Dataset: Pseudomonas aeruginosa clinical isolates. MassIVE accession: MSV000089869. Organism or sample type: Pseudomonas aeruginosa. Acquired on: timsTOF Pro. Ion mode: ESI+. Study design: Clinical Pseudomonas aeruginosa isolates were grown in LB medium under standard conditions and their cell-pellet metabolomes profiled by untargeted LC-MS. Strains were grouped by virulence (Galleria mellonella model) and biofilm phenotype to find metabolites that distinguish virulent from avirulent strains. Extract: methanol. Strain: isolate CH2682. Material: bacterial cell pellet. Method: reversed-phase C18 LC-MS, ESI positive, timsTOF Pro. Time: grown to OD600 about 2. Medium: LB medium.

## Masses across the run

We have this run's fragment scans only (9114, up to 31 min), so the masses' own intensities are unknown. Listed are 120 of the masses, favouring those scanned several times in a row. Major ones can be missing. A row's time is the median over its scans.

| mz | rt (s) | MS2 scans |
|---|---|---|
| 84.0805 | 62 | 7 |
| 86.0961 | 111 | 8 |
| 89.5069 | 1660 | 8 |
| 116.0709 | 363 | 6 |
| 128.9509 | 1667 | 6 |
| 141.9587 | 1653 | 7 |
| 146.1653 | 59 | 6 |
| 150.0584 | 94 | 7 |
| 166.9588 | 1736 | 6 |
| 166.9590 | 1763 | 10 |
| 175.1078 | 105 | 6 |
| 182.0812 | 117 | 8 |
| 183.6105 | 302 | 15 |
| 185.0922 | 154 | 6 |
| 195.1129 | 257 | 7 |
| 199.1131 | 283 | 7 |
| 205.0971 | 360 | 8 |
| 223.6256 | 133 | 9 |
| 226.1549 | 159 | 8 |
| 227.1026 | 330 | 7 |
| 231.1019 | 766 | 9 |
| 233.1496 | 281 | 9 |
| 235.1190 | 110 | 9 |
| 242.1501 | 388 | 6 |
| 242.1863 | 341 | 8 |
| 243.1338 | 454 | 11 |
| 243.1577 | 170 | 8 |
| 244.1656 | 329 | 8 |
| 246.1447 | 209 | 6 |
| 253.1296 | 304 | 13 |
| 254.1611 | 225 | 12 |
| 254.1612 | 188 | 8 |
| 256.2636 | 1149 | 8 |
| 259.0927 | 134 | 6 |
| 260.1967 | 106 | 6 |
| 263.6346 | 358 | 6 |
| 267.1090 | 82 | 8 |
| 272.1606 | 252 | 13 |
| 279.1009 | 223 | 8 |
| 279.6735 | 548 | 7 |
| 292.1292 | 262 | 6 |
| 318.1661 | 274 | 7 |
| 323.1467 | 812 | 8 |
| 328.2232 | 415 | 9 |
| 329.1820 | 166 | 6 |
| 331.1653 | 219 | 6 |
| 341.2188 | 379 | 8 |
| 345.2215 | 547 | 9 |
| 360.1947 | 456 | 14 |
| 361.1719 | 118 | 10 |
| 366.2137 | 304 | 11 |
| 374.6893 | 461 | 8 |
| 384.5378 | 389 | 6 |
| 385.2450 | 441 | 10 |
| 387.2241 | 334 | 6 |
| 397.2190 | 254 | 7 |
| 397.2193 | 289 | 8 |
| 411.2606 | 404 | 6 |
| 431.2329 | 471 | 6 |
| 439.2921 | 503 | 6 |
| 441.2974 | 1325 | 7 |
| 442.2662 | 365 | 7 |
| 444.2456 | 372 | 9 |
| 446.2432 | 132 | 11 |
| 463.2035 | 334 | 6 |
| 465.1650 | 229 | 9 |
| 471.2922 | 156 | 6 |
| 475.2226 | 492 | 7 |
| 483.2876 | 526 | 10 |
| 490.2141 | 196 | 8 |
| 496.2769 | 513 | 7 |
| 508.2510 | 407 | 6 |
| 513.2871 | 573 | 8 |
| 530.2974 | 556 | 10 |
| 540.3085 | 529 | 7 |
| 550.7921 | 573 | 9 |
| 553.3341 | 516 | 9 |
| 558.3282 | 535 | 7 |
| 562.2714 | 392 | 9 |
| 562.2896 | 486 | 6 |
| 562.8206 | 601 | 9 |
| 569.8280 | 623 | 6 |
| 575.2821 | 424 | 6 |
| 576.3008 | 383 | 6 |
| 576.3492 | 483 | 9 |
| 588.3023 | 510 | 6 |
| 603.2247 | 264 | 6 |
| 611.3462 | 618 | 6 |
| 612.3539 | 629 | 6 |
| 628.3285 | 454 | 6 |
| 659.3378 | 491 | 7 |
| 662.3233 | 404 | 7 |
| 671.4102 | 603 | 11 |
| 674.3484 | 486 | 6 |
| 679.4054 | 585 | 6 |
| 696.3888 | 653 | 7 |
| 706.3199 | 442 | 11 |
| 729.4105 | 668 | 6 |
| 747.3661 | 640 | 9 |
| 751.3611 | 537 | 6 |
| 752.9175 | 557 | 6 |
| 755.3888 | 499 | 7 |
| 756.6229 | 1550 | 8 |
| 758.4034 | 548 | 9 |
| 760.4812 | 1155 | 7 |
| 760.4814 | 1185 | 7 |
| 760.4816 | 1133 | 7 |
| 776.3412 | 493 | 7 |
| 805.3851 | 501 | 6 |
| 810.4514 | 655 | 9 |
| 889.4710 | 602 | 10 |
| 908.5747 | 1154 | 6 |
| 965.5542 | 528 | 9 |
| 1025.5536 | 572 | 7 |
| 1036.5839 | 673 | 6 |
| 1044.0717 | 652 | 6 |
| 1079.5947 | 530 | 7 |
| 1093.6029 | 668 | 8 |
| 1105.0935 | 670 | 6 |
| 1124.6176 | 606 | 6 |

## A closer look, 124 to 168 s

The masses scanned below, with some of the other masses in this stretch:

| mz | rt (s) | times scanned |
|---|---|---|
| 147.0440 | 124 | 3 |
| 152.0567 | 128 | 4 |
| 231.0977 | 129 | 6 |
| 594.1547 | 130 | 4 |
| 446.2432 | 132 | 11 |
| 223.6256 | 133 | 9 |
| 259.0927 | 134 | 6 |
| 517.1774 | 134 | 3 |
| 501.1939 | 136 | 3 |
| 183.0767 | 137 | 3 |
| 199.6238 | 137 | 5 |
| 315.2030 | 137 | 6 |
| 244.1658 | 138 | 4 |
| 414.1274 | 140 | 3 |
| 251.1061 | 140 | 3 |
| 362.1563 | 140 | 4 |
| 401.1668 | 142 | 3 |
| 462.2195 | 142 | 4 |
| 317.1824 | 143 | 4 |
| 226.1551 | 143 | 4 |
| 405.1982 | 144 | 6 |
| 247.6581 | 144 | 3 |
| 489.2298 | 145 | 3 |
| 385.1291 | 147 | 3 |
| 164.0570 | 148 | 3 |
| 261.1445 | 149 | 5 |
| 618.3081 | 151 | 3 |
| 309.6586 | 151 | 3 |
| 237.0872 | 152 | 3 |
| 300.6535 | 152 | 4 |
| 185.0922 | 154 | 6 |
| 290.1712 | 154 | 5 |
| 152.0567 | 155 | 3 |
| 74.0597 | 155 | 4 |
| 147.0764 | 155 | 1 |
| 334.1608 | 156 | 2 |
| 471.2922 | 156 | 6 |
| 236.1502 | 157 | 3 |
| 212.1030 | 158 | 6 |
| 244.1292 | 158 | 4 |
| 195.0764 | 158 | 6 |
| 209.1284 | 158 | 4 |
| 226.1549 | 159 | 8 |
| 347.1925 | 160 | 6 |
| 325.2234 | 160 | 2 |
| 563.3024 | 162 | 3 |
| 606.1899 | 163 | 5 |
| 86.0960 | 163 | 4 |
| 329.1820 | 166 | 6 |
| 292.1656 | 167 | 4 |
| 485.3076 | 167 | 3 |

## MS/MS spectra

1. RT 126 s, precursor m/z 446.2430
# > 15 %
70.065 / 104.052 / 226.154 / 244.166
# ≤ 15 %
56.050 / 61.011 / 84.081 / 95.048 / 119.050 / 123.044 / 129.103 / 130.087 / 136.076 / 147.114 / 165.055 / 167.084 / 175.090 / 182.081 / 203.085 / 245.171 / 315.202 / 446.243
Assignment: Likely formula C19H35N5O5S ([M+H]+, ion C19H36N5O5S+). Class: Polypeptides.
Structure candidates for C19H35N5O5S [M+H]+, most likely first:
- CSCCC(N)C(=O)NC(C)C(=O)N1CCCC1C(=O)NC(CCCCN)C(=O)O (in silico): 23%
- other: 77%
Fragment ions:
- 56.050: C3H6N+
- 61.011: C2H5S+
- 70.065: C4H8N+
- 84.081: C5H10N+
- 104.052: C4H10NS+
- 119.050: C8H7O+
- 123.044: C7H7O2+
- 129.103: C6H13N2O+
- 130.087: C6H12NO2+
- 136.076: C8H10NO+
- 147.114: C6H15N2O2+
- 165.055: C9H9O3+
- 167.084: C5H15N2O2S+
- 175.090: C7H15N2OS+
- 182.081: C9H12NO3+
- 244.166: C11H22N3O3+
- 315.202: C14H27N4O4+
- 446.243: C19H36N5O5S+ (precursor)

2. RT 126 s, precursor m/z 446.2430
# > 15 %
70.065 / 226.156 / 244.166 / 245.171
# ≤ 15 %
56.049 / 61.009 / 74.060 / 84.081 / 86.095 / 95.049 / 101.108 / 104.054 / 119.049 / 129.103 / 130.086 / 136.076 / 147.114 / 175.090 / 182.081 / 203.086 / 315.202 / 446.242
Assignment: Likely formula C19H35N5O5S ([M+H]+, ion C19H36N5O5S+). Class: Polypeptides.
Structure candidates for C19H35N5O5S [M+H]+, most likely first:
- CSCCC(N)C(=O)NC(C)C(=O)N1CCCC1C(=O)NC(CCCCN)C(=O)O (in silico): 23%
- other: 77%
Fragment ions:
- 56.049: C3H6N+
- 70.065: C4H8N+
- 74.060: C3H8NO+
- 84.081: C5H10N+
- 95.049: C6H7O+
- 101.108: C5H13N2+
- 104.054: C4H10NS+
- 119.049: C8H7O+
- 129.103: C6H13N2O+
- 130.086: C6H12NO2+
- 136.076: C8H10NO+
- 147.114: C6H15N2O2+
- 175.090: C7H15N2OS+
- 182.081: C9H12NO3+
- 226.156: C11H20N3O2+
- 244.166: C11H22N3O3+
- 315.202: C14H27N4O4+
- 446.242: C19H36N5O5S+ (precursor)

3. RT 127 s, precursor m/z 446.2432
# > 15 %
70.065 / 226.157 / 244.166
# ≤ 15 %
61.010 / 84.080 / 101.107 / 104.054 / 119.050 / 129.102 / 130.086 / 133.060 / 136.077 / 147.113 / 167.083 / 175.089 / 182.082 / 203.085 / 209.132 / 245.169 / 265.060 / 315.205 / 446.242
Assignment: Likely formula C19H35N5O5S ([M+H]+, ion C19H36N5O5S+). Class: Polypeptides.
Structure candidates for C19H35N5O5S [M+H]+, most likely first:
- CSCCC(N)C(=O)NC(C)C(=O)N1CCCC1C(=O)NC(CCCCN)C(=O)O (in silico): 23%
- other: 77%
Fragment ions:
- 61.010: C2H5S+
- 70.065: C4H8N+
- 84.080: C5H10N+
- 101.107: C5H13N2+
- 129.102: C6H13N2O+
- 130.086: C6H12NO2+
- 147.113: C6H15N2O2+
- 175.089: C7H15N2OS+
- 182.082: C9H12NO3+
- 244.166: C11H22N3O3+
- 265.060: C7H13N4O5S+
- 446.242: C19H36N5O5S+ (precursor)

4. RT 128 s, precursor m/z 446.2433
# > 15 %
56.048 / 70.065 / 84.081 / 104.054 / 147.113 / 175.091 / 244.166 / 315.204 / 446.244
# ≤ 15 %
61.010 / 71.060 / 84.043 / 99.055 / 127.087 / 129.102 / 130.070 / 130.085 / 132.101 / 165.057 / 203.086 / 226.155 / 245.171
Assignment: Likely formula C19H35N5O5S ([M+H]+, ion C19H36N5O5S+). Class: Polypeptides.
Structure candidates for C19H35N5O5S [M+H]+, most likely first:
- CSCCC(N)C(=O)NC(C)C(=O)N1CCCC1C(=O)NC(CCCCN)C(=O)O (in silico): 23%
- other: 77%
Fragment ions:
- 61.010: C2H5S+
- 70.065: C4H8N+
- 71.060: C3H7N2+
- 84.081: C5H10N+
- 99.055: C4H7N2O+
- 104.054: C4H10NS+
- 127.087: C6H11N2O+
- 129.102: C6H13N2O+
- 147.113: C6H15N2O2+
- 175.091: C7H15N2OS+
- 226.155: C11H20N3O2+
- 244.166: C11H22N3O3+
- 315.204: C14H27N4O4+
- 446.244: C19H36N5O5S+ (precursor)

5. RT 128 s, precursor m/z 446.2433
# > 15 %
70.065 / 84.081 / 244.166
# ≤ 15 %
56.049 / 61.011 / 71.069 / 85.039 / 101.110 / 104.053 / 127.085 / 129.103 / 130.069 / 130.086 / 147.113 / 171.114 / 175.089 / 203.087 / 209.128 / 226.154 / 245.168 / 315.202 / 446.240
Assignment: Likely formula C19H35N5O5S ([M+H]+, ion C19H36N5O5S+). Class: Polypeptides.
Structure candidates for C19H35N5O5S [M+H]+, most likely first:
- CSCCC(N)C(=O)NC(C)C(=O)N1CCCC1C(=O)NC(CCCCN)C(=O)O (in silico): 23%
- other: 77%
Fragment ions:
- 56.049: C3H6N+
- 61.011: C2H5S+
- 70.065: C4H8N+
- 84.081: C5H10N+
- 104.053: C4H10NS+
- 129.103: C6H13N2O+
- 130.069: C6H12NS+
- 130.086: C6H12NO2+
- 147.113: C6H15N2O2+
- 203.087: C16H11+
- 209.128: C11H17N2O2+
- 226.154: C11H20N3O2+
- 244.166: C11H22N3O3+
- 315.202: C14H27N4O4+
- 446.240: C19H36N5O5S+ (precursor)

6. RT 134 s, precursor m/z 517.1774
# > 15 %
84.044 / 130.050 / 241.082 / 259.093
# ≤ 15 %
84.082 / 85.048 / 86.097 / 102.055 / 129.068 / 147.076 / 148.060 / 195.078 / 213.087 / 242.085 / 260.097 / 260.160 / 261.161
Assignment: The ion is C20H29N4O12+. Class: Carboxylic acids and derivatives.
Fragment ions:
- 84.044: C4H6NO+
- 86.097: C5H12N+
- 102.055: C4H8NO2+
- 130.050: C5H8NO3+
- 147.076: C5H11N2O3+
- 148.060: C5H10NO4+
- 213.087: C9H13N2O4+
- 241.082: C10H13N2O5+
- 259.093: C10H15N2O6+
- 260.160: C11H22N3O4+

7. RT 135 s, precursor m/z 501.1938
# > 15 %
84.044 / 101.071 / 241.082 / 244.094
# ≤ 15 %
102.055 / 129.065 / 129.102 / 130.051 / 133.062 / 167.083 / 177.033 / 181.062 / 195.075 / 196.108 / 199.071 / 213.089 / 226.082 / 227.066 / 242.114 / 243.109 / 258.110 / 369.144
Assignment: Likely formula C19H28N6O10 ([M+H]+, ion C19H29N6O10+).
Structure candidates for C19H28N6O10 [M+H]+, most likely first:
- NC(=O)CCC(NC(=O)C(CCC(=O)O)NC(=O)C1CCC(=O)N1)C(=O)NC(CC(N)=O)C(=O)O (in silico): 22%
- other: 78%
Fragment ions:
- 84.044: C4H6NO+
- 101.071: C4H9N2O+
- 102.055: C4H8NO2+
- 129.065: C5H9N2O2+
- 129.102: C6H13N2O+
- 130.051: C5H8NO3+
- 133.062: C4H9N2O3+
- 167.083: C8H11N2O2+
- 196.108: C9H14N3O2+
- 199.071: C8H11N2O4+
- 213.089: C10H9N6+
- 226.082: C9H12N3O4+
- 227.066: C9H11N2O5+
- 241.082: C10H13N2O5+
- 242.114: C10H16N3O4+
- 243.109: C9H15N4O4+
- 244.094: C9H14N3O5+

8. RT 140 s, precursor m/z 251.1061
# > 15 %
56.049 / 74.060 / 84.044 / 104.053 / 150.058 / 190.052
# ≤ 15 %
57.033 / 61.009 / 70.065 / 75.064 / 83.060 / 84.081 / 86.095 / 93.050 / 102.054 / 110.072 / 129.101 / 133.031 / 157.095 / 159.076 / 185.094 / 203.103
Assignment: Formula C9H18N2O4S, ion [M+H]+. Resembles Thr-Met (CSCCC(NC(=O)C(N)C(C)O)C(=O)O) but not peak for peak; possibly an isomer. (Organic acids and derivatives / Carboxylic acids and derivatives).
Fragment ions:
- 56.049: C3H6N+
- 57.033: C3H5O+
- 70.065: C4H8N+
- 74.060: C3H8NO+
- 84.044: C4H6NO+
- 84.081: C5H10N+
- 102.054: C4H8NO2+
- 104.053: C4H10NS+
- 129.101: C6H13N2O+
- 150.058: C5H12NO2S+
- 159.076: C6H11N2O3+ (C3H8OS lost)
- 203.103: C8H15N2O4+ (CH4S lost)

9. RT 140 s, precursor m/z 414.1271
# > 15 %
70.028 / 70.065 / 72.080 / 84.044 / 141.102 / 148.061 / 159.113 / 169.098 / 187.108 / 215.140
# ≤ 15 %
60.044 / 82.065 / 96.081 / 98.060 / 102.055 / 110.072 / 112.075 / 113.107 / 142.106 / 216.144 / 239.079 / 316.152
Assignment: Likely formula C13H24N3O10P ([M+H]+, ion C13H25N3O10P+). Class: Polypeptides.
Structure candidates for C13H24N3O10P [M+H]+, most likely first:
- CC(C)C(NC(=O)C(N)COP(=O)(O)O)C(=O)NC(CCC(=O)O)C(=O)O (in silico): 22%
- other: 78%
Fragment ions:
- 60.044: C2H6NO+
- 70.028: C3H4NO+
- 70.065: C4H8N+
- 72.080: C4H10N+
- 82.065: C5H8N+
- 84.044: C4H6NO+
- 96.081: C6H10N+
- 98.060: C5H8NO+
- 102.055: C4H8NO2+
- 112.075: C6H10NO+
- 113.107: C6H13N2+
- 141.102: C7H13N2O+
- 148.061: C5H10NO4+
- 159.113: C7H15N2O2+
- 169.098: C6H18O3P+
- 187.108: C8H15N2O3+
- 215.140: C10H19N2O3+
- 239.079: C7H16N2O5P+
- 316.152: C13H22N3O6+ (H3PO4 lost)

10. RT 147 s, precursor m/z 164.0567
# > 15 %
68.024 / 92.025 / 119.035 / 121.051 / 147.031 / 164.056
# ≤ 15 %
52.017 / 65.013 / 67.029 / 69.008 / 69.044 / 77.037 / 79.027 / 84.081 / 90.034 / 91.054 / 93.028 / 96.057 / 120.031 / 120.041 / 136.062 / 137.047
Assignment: Formula C6H5N5O, ion [M+H]+. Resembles Pterin (Nc1nc2nccnc2c(=O)[nH]1) but not peak for peak; possibly an isomer. (Organoheterocyclic compounds > Pteridines and derivatives).
Fragment ions:
- 92.025: C4H2N3+ (C2H4N2O lost)
- 119.035: C5H3N4+ (CH3NO lost)
- 121.051: C5H5N4+ (HNCO lost)
- 136.062: C5H6N5+ (CO lost)
- 137.047: C5H5N4O+ (HCN lost)
- 164.056: C6H6N5O+ (precursor)

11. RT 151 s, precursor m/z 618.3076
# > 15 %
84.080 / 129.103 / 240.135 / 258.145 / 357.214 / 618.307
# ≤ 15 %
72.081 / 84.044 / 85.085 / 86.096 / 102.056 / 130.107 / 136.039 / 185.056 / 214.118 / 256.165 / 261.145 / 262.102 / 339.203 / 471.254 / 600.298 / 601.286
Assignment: Likely formula C25H43N7O11 ([M+H]+, ion C25H44N7O11+).
Fragment ions:
- 72.081: C4H10N+
- 84.044: C4H6NO+
- 84.080: C5H10N+
- 86.096: C5H12N+
- 102.056: C4H8NO2+
- 129.103: C6H13N2O+
- 136.039: C7H6NO2+
- 185.056: C7H9N2O4+
- 214.118: C9H16N3O3+
- 240.135: C11H18N3O3+
- 256.165: C12H22N3O3+
- 258.145: C11H20N3O4+
- 261.145: C11H21N2O5+
- 262.102: C7H14N6O5+•
- 339.203: C16H27N4O4+
- 357.214: C16H29N4O5+
- 600.298: C25H42N7O10+ (H2O lost)
- 618.307: C25H44N7O11+ (precursor)

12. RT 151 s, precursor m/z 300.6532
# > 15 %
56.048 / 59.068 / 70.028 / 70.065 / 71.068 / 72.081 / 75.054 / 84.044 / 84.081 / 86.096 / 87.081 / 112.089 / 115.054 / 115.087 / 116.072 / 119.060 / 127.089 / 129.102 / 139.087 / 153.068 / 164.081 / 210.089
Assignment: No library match. No confident formula. By mass alone: 87.081 C5H11O+, 86.096 C5H12N+, 84.081 C5H10N+, 72.081 C4H10N+, 70.065 C4H8N+. Often a marker: 86.096 (leucine or isoleucine immonium), 84.081 (lysine or pipecolate immonium), 70.065 (proline immonium); isomers are possible.

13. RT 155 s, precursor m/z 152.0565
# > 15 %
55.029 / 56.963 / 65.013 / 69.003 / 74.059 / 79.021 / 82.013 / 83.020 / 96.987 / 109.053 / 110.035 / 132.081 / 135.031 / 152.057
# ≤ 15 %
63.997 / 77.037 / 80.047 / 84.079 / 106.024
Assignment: The ion is C5H6N5O+.

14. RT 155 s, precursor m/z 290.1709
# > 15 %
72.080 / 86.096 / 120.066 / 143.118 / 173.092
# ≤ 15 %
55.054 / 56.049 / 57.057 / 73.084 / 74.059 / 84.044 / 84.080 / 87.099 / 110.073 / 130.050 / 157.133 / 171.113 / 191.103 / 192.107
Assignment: Tentatively Val-Ala-Thr, CC(NC(=O)C(N)C(C)C)C(=O)NC(C(=O)O)C(C)O or a related isomer (C12H23N3O5, [M+H]+).
Fragment ions:
- 55.054: C4H7+
- 56.049: C3H6N+
- 72.080: C4H10N+
- 74.059: C3H8NO+
- 84.080: C5H10N+
- 86.096: C5H12N+
- 120.066: C4H10NO3+
- 143.118: C7H15N2O+
- 157.133: C8H17N2O+
- 171.113: C8H15N2O2+
- 173.092: C7H13N2O3+
- 191.103: C7H15N2O4+ (C5H9NO lost)

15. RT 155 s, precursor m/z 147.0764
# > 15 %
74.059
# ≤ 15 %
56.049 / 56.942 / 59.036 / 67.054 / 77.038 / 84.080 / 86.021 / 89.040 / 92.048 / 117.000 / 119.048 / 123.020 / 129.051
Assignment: Tentative composition C5H11N2O3+. May be an in-source fragment.
Fragment ions:
- 56.049: C3H6N+ (C2H5NO3 lost)
- 74.059: C3H8NO+ (C2H3NO2 lost)

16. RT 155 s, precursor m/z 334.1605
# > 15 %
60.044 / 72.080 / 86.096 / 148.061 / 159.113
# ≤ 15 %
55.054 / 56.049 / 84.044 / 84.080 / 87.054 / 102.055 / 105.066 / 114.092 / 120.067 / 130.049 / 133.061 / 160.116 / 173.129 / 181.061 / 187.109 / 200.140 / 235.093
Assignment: Tentatively Ser-Val-Glu, CC(C)C(NC(=O)C(N)CO)C(=O)NC(CCC(=O)O)C(=O)O or a related isomer (C13H23N3O7, [M+H]+). Class: Polypeptides.
Fragment ions:
- 55.054: C4H7+
- 60.044: C2H6NO+
- 72.080: C4H10N+
- 84.044: C4H6NO+
- 86.096: C5H12N+
- 102.055: C4H8NO2+
- 114.092: C6H12NO+
- 130.049: C5H8NO3+
- 148.061: C5H10NO4+
- 159.113: C7H15N2O2+
- 173.129: C8H17N2O2+
- 187.109: C8H15N2O3+

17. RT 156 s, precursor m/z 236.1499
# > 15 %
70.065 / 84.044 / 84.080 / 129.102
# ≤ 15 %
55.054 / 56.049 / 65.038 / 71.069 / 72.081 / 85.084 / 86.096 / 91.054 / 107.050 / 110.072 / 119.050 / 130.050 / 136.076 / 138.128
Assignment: Tentative composition C11H18N5O+. Another ion of the same compound would help confirm this.
Fragment ions:
- 55.054: C4H7+
- 56.049: C3H6N+
- 70.065: C4H8N+
- 72.081: C4H10N+
- 84.044: C4H6NO+
- 84.080: C5H10N+
- 91.054: C7H7+
- 110.072: C5H8N3+
- 129.102: C6H13N2O+
- 136.076: C8H10NO+

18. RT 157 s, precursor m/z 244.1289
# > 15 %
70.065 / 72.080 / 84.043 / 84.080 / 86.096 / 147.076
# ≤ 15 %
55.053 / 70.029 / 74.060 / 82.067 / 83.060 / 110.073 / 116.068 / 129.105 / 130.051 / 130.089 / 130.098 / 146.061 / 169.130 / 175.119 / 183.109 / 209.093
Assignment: [M+H]+ of C10H17N3O4; probably Pro-Gln, NC(=O)CCC(NC(=O)C1CCCN1)C(=O)O or a near isomer. Class: Carboxylic acids and derivatives.
Structure candidates for C10H17N3O4 [M+H]+, most likely first:
- Pro-Gln, NC(=O)CCC(NC(=O)C1CCCN1)C(=O)O: 18%
- other: 82%
Fragment ions:
- 55.053: C4H7+
- 70.029: C3H4NO+
- 70.065: C4H8N+
- 72.080: C4H10N+
- 74.060: C3H8NO+
- 83.060: C4H7N2+
- 84.080: C5H10N+
- 86.096: C5H12N+
- 130.051: C5H8NO3+
- 130.098: C5H12N3O+
- 147.076: C5H11N2O3+ (C5H7NO lost)
- 209.093: C10H13N2O3+ (H2O + NH3 lost)

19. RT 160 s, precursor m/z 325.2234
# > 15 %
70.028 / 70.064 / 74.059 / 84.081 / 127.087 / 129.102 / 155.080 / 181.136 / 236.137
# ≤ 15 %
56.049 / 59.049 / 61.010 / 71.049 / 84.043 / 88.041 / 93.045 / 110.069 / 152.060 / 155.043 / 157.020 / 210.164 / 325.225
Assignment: Tentative composition C16H29N4O3+.
Fragment ions:
- 56.049: C3H6N+
- 59.049: C3H7O+
- 70.028: C3H4NO+
- 70.064: C4H8N+
- 71.049: C4H7O+
- 74.059: C3H8NO+
- 84.081: C5H10N+
- 93.045: C5H5N2+
- 127.087: C6H11N2O+
- 129.102: C6H13N2O+
- 325.225: C16H29N4O3+ (precursor)

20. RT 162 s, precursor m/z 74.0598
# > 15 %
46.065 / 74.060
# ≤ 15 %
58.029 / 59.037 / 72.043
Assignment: The ion is C3H8NO+. May be an in-source fragment.
Fragment ions:
- 46.065: C2H8N+ (CO lost)
- 58.029: C2H4NO+ (CH4 lost)
- 74.060: C3H8NO+ (precursor)

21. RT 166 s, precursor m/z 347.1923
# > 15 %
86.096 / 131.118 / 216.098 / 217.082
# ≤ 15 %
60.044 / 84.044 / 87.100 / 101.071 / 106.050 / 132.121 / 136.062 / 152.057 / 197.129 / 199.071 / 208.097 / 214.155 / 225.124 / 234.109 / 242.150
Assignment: Tentatively Leu-Gln-Ser, CC(C)CC(N)C(=O)NC(CCC(N)=O)C(=O)NC(CO)C(=O)O or a related isomer (C14H26N4O6, [M+H]+).
Structure candidates for C14H26N4O6 [M+H]+, most likely first:
- Leu-Gln-Ser, CC(C)CC(N)C(=O)NC(CCC(N)=O)C(=O)NC(CO)C(=O)O: 36%
- Ile-Gln-Ser, CCC(C)C(N)C(=O)NC(CCC(N)=O)C(=O)NC(CO)C(=O)O: 9%
- other: 55%
Fragment ions:
- 84.044: C4H6NO+
- 86.096: C5H12N+
- 101.071: C4H9N2O+
- 106.050: C3H8NO3+
- 131.118: C6H15N2O+
- 208.097: C11H14NO3+
- 214.155: C10H20N3O2+
- 216.098: C8H14N3O4+
- 217.082: C8H13N2O5+
- 225.124: C11H17N2O3+
- 234.109: C8H16N3O5+
- 242.150: C11H20N3O3+

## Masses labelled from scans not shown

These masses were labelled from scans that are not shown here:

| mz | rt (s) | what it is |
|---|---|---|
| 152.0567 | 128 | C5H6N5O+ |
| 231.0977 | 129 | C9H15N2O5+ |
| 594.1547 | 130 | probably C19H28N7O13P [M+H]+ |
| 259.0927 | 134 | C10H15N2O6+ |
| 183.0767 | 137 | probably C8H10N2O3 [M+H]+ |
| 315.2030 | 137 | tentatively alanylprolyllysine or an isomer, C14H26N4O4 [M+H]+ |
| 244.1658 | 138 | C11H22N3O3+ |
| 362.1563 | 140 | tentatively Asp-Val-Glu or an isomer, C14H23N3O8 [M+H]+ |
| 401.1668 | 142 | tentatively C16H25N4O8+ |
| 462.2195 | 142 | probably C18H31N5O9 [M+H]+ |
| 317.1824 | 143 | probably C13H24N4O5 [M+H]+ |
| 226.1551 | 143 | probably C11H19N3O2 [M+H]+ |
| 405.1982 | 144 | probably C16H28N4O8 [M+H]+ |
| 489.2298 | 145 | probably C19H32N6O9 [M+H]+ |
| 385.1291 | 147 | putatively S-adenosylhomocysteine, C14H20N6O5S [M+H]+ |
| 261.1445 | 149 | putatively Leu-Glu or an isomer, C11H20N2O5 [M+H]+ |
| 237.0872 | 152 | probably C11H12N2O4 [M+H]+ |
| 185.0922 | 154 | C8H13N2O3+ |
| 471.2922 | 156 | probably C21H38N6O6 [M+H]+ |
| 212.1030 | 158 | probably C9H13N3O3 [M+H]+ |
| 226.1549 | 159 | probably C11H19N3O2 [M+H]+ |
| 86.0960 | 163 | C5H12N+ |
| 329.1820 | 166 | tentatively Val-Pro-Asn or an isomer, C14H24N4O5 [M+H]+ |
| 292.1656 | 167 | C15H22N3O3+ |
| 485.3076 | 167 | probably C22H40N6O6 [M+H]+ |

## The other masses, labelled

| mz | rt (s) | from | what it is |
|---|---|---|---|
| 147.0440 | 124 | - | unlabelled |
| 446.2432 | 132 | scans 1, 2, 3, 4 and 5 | probably C19H35N5O5S [M+H]+ |
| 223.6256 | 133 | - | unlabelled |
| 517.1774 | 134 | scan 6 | C20H29N4O12+ |
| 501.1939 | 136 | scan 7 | probably C19H28N6O10 [M+H]+ |
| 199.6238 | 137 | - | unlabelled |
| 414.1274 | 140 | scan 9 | probably C13H24N3O10P [M+H]+ |
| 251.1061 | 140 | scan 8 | tentatively Thr-Met or an isomer, C9H18N2O4S [M+H]+ |
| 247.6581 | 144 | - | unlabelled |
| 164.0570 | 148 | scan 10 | tentatively Pterin or an isomer, C6H5N5O [M+H]+ |
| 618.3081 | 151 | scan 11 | probably C25H43N7O11 [M+H]+ |
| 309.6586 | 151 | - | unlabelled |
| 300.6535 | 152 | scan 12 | unlabelled |
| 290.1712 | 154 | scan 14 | tentatively Val-Ala-Thr or an isomer, C12H23N3O5 [M+H]+ |
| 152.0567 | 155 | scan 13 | probably C5H6N5O+ |
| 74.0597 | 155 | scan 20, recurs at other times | probably C3H8NO+ (perhaps background, or a peak's tail) |
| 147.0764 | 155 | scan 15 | tentatively C5H11N2O3+ |
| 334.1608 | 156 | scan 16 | tentatively Ser-Val-Glu or an isomer, C13H23N3O7 [M+H]+ |
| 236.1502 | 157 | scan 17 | tentatively C11H18N5O+ |
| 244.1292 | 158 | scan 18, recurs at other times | likely Pro-Gln or an isomer, C10H17N3O4 [M+H]+ (perhaps background, or a peak's tail) |
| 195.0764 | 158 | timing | probably [M+H-NH3]+ of the molecule that gives 212.1030 (C9H13N3O3) |
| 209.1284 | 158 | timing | probably [M+H-NH3]+ of the molecule that gives 226.1549 (C11H19N3O2) |
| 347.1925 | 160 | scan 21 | tentatively Leu-Gln-Ser or an isomer, C14H26N4O6 [M+H]+ |
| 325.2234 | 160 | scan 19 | tentatively C16H29N4O3+ |
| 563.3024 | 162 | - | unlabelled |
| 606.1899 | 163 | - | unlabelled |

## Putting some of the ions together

- At 158 s, 2 masses probably come from one molecule, C9H13N3O3: 212.1030 [M+H]+ and 195.0764 [M+H-NH3]+.
- At 159 s, 2 masses probably come from one molecule, C11H19N3O2: 226.1549 [M+H]+ and 209.1284 [M+H-NH3]+.